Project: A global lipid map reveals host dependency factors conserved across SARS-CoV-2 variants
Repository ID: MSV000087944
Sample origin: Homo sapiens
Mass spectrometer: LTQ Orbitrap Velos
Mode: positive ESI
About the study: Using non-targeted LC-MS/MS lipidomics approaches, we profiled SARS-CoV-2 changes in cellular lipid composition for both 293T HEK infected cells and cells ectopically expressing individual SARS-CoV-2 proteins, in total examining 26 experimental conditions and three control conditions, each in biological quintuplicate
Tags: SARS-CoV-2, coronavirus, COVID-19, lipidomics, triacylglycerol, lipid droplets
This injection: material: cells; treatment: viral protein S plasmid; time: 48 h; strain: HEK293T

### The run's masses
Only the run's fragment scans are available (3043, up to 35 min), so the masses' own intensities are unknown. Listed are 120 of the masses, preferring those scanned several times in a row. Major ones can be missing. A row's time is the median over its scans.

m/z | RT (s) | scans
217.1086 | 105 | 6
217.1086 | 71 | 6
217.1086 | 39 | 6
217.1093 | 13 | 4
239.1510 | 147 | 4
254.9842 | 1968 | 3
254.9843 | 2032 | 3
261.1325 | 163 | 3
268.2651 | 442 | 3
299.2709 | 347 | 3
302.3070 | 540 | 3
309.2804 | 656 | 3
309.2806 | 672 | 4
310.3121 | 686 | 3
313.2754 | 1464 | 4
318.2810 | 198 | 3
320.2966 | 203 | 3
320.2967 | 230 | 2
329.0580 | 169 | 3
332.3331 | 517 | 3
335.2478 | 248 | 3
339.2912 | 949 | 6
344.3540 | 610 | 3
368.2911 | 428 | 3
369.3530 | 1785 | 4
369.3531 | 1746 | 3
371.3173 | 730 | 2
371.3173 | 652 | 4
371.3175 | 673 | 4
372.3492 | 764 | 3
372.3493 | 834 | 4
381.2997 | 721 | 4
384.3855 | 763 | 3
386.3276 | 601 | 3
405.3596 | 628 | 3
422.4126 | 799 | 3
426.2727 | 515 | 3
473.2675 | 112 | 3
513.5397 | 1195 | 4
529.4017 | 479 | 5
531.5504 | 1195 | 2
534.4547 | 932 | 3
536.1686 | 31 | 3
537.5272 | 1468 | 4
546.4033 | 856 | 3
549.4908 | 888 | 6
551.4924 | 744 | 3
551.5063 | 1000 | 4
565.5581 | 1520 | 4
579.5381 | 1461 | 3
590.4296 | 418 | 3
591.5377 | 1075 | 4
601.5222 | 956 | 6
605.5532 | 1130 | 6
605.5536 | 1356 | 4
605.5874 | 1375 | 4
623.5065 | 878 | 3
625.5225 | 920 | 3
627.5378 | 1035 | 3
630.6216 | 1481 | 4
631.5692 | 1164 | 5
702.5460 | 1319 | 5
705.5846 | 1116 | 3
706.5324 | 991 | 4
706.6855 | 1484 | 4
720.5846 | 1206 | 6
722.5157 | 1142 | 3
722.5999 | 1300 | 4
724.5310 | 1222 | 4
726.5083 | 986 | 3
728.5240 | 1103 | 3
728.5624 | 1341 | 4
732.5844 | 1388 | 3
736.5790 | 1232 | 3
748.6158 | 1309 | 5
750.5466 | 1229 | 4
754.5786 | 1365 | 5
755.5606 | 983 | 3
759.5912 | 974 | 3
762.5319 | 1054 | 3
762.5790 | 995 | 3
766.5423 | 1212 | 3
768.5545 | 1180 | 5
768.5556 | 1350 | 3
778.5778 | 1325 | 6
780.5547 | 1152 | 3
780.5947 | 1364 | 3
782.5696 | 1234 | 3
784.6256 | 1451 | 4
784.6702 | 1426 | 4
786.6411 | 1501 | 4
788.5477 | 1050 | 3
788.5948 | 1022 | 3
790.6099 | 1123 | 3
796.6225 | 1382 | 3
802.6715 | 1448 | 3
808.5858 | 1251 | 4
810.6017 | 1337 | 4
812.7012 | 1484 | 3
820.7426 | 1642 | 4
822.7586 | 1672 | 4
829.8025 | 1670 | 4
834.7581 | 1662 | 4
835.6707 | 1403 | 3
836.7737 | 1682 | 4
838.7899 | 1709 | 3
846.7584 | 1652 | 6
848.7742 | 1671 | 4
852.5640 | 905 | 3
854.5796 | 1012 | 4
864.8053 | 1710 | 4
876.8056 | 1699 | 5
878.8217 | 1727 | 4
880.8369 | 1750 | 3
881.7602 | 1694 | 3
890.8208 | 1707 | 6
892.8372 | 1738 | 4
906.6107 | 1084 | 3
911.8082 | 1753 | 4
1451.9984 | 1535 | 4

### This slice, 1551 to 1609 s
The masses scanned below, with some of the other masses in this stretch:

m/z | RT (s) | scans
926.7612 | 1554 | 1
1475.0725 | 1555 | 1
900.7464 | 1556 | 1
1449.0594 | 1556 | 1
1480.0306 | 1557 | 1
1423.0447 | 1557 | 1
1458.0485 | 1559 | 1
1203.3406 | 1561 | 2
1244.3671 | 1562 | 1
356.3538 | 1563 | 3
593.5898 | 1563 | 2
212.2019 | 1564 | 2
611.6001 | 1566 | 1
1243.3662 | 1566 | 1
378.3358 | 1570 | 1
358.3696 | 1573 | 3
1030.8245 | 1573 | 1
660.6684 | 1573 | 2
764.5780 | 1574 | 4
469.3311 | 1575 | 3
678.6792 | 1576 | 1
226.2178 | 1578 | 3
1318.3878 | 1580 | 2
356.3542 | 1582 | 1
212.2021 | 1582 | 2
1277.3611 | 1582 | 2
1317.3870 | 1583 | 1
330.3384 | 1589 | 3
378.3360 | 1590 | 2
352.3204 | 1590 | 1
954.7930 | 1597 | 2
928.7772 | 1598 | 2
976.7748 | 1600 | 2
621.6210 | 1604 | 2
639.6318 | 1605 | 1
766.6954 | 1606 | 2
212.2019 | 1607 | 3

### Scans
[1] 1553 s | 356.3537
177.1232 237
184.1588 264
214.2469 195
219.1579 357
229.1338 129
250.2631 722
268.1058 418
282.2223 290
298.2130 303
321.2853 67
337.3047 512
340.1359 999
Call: Tentative composition C22H46NO2+. Some main peaks are unassigned, so the spectrum may be mixed.

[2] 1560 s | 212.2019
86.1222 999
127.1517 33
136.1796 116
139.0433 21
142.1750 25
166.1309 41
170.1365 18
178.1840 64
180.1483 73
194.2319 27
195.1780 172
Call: Tentative composition C13H26NO+. Some main peaks are unassigned, so the spectrum may be mixed.

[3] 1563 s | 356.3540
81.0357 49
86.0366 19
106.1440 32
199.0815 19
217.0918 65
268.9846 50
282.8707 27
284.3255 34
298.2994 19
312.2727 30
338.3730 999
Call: Tentative composition C22H46NO2+. Some main peaks are unassigned, so the spectrum may be mixed.

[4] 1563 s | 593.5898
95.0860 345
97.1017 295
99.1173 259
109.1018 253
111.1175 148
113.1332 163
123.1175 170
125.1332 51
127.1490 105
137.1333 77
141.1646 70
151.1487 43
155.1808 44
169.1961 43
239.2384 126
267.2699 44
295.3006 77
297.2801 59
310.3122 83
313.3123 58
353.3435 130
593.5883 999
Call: Tentative composition C39H77O3+. This ion alone may not settle the call. Confidence 0.69.
Assigned peaks:
  95.0860 = C7H11+
  97.1017 = C7H13+
  99.1173 = C7H15+
  109.1018 = C8H13+
  111.1175 = C8H15+
  113.1332 = C8H17+
  123.1175 = C9H15+
  125.1332 = C9H17+
  127.1490 = C9H19+
  137.1333 = C10H17+
  141.1646 = C10H21+
  151.1487 = C11H19+
  155.1808 = C11H23+
  169.1961 = C12H25+
  239.2384 = C16H31O+
  267.2699 = C18H35O+
  295.3006 = C20H39O+
  297.2801 = C19H37O2+
  313.3123 = C20H41O2+
  353.3435 = C23H45O2+
  593.5883 = C39H77O3+ (precursor)

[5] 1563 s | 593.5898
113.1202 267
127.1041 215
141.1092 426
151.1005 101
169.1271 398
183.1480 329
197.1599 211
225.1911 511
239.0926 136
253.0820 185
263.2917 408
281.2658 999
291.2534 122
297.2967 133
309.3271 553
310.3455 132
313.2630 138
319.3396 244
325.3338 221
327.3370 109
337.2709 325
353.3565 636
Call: Tentative composition C39H77O3+. This ion alone may not settle the call. Some main peaks are unassigned, so the spectrum may be mixed.

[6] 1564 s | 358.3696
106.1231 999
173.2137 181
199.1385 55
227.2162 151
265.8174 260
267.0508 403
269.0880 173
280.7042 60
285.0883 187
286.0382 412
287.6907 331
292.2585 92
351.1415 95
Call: Tentative composition C22H48NO2+.

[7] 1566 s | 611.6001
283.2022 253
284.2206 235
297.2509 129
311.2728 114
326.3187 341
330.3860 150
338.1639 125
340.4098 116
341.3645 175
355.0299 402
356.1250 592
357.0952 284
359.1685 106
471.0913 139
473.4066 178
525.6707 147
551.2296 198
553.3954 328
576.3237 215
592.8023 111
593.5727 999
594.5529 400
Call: The ion is C39H79O4+. A better scan would help confirm this.

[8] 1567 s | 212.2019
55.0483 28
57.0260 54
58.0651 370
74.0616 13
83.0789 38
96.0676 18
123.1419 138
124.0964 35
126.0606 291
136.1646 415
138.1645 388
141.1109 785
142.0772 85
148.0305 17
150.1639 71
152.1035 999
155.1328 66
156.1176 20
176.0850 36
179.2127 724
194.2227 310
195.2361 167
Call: Tentative composition C13H26NO+. Some main peaks are unassigned, so the spectrum may be mixed.

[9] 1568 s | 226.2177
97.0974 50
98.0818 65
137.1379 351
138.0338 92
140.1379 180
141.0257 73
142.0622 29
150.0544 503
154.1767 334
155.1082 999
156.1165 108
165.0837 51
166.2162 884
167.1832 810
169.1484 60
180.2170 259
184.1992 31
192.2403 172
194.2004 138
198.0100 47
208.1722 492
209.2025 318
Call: Tentative composition C14H28NO+. A better scan would help confirm this. Some main peaks are unassigned, so the spectrum may be mixed.

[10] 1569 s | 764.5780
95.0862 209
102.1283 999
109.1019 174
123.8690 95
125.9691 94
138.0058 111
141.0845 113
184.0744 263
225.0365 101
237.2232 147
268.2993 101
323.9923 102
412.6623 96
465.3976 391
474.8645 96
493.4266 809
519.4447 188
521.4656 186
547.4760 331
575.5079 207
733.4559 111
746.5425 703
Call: Low-mass fragments fit 109.1019 C8H13+, 102.1283 C6H16N+, 95.0862 C7H11+. No confident formula. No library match.

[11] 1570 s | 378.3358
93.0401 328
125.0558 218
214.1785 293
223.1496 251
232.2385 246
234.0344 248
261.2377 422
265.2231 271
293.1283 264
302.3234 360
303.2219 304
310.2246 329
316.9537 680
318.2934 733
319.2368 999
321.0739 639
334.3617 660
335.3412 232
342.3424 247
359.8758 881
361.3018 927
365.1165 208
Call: The ion is C22H45NNaO2+. This ion alone may not settle the call. Some main peaks are unassigned, so the spectrum may be mixed.

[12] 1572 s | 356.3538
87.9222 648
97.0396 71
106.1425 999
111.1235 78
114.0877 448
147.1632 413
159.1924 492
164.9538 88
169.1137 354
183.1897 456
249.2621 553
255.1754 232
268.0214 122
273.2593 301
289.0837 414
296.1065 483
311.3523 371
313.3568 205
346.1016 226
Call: Tentative composition C22H46NO2+.

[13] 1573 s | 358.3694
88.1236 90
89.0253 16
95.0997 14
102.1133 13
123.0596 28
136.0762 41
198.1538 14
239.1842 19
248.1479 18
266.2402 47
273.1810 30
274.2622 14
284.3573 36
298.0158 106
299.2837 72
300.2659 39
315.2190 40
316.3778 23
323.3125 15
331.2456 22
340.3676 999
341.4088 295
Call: Tentative composition C22H48NO2+.

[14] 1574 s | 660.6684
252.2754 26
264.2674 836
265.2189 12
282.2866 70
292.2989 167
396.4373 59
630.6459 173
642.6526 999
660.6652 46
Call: Tentative composition C44H86NO2+. A better scan would help confirm this.

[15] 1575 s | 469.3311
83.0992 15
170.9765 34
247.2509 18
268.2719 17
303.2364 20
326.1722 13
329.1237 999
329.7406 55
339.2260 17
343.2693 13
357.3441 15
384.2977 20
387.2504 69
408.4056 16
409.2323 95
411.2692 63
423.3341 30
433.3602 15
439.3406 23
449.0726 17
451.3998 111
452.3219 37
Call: Tentative composition C28H46NaO4+. A better scan would help confirm this. Some main peaks are unassigned, so the spectrum may be mixed.

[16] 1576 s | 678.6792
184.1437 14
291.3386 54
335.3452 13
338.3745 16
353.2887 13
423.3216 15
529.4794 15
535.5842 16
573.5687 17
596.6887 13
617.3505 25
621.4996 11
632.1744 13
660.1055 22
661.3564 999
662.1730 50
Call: Tentative composition C44H88NO3+. A better scan would help confirm this. Some main peaks are unassigned, so the spectrum may be mixed.

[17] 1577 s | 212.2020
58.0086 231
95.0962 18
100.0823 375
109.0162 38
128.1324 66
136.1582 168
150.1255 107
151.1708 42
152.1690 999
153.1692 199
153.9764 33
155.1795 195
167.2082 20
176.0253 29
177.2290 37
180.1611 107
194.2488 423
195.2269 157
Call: Tentative composition C13H26NO+. A better scan would help confirm this. Some main peaks are unassigned, so the spectrum may be mixed.

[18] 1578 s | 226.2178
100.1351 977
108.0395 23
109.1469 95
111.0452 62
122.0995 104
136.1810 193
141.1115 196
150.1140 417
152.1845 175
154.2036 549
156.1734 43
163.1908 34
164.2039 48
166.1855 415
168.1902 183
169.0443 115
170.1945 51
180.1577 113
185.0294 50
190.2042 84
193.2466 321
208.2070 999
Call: Tentative composition C14H28NO+. Some main peaks are unassigned, so the spectrum may be mixed.

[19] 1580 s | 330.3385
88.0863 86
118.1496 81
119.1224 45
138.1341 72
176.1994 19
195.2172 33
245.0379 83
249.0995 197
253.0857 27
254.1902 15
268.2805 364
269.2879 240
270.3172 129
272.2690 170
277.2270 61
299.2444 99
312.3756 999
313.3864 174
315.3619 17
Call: Tentative composition C20H44NO2+. Some main peaks are unassigned, so the spectrum may be mixed.

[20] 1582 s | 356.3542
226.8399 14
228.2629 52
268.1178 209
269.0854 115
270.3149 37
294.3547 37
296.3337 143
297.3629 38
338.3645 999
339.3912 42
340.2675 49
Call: Ion C22H46NO2+, likely [M+H]+ of C22H45NO2; structure open. Some main peaks are unassigned, so the spectrum may be mixed.

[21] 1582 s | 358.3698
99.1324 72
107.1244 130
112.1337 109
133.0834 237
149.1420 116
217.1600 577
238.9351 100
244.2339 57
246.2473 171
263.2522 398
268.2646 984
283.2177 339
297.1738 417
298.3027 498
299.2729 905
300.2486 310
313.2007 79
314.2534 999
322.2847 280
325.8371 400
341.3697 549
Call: Tentative composition C22H48NO2+. Some main peaks are unassigned, so the spectrum may be mixed.

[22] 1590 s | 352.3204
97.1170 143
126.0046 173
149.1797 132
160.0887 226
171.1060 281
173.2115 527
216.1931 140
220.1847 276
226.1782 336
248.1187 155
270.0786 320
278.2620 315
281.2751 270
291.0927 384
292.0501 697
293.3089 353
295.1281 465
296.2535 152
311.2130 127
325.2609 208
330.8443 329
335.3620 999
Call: Tentative composition C20H43NNaO2+. This ion alone may not settle the call. Some main peaks are unassigned, so the spectrum may be mixed.

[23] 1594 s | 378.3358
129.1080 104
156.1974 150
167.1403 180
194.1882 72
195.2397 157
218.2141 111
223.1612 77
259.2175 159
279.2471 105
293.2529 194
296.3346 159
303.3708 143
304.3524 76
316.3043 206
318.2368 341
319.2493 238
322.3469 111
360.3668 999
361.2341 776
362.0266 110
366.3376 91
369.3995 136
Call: Tentative composition C22H45NNaO2+. This ion alone may not settle the call. Some main peaks are unassigned, so the spectrum may be mixed.

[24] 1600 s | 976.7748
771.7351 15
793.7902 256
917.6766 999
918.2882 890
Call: Tentative composition C56H108NNaO8P+. A better scan would help confirm this.

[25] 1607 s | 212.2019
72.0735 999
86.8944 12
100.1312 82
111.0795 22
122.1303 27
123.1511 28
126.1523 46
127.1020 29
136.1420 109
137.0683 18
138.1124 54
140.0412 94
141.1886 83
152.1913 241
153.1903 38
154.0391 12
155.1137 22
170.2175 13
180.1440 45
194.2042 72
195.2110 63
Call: Tentative composition C13H26NO+. Some main peaks are unassigned, so the spectrum may be mixed.

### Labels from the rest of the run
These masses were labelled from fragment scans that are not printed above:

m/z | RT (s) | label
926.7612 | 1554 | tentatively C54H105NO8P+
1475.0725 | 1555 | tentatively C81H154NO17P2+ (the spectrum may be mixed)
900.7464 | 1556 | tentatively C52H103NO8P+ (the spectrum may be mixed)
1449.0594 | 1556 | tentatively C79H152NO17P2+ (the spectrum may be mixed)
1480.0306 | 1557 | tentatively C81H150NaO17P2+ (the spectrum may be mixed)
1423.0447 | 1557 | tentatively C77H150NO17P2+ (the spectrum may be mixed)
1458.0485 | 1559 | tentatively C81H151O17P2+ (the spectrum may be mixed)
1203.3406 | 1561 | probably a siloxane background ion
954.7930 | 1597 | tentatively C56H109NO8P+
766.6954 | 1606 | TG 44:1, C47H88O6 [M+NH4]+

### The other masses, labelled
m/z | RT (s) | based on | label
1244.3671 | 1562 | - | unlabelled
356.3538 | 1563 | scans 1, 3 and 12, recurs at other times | tentatively C22H46NO2+ (the spectrum may be mixed) (perhaps background, or a peak's tail)
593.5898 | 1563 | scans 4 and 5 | tentatively C39H77O3+
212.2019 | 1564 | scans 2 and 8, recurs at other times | tentatively C13H26NO+ (the spectrum may be mixed) (perhaps background, or a peak's tail)
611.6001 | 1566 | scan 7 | probably C39H79O4+
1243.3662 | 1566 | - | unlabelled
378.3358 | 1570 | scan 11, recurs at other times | probably C22H45NNaO2+ (the spectrum may be mixed) (perhaps background, or a peak's tail)
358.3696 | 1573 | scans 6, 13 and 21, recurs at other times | tentatively C22H48NO2+ (perhaps background, or a peak's tail)
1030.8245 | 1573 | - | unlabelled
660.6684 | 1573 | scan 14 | tentatively C44H86NO2+
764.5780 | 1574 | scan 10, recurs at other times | unlabelled (perhaps background, or a peak's tail)
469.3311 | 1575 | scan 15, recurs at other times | tentatively C28H46NaO4+ (the spectrum may be mixed) (perhaps background, or a peak's tail)
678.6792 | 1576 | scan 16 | tentatively C44H88NO3+ (the spectrum may be mixed)
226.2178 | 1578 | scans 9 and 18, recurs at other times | tentatively C14H28NO+ (the spectrum may be mixed) (perhaps background, or a peak's tail)
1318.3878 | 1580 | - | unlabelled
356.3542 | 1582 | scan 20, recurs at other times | probably C22H45NO2 [M+H]+ (the spectrum may be mixed) (perhaps background, or a peak's tail)
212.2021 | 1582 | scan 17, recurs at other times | tentatively C13H26NO+ (the spectrum may be mixed) (perhaps background, or a peak's tail)
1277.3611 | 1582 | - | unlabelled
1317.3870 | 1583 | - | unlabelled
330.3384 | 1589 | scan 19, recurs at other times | tentatively C20H44NO2+ (the spectrum may be mixed) (perhaps background, or a peak's tail)
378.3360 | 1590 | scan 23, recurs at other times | tentatively C22H45NNaO2+ (the spectrum may be mixed) (perhaps background, or a peak's tail)
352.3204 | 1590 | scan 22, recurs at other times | tentatively C20H43NNaO2+ (the spectrum may be mixed) (perhaps background, or a peak's tail)
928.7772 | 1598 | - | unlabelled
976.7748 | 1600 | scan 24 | tentatively C56H108NNaO8P+
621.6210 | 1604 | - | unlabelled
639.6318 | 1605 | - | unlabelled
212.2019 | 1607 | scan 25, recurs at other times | tentatively C13H26NO+ (the spectrum may be mixed) (perhaps background, or a peak's tail)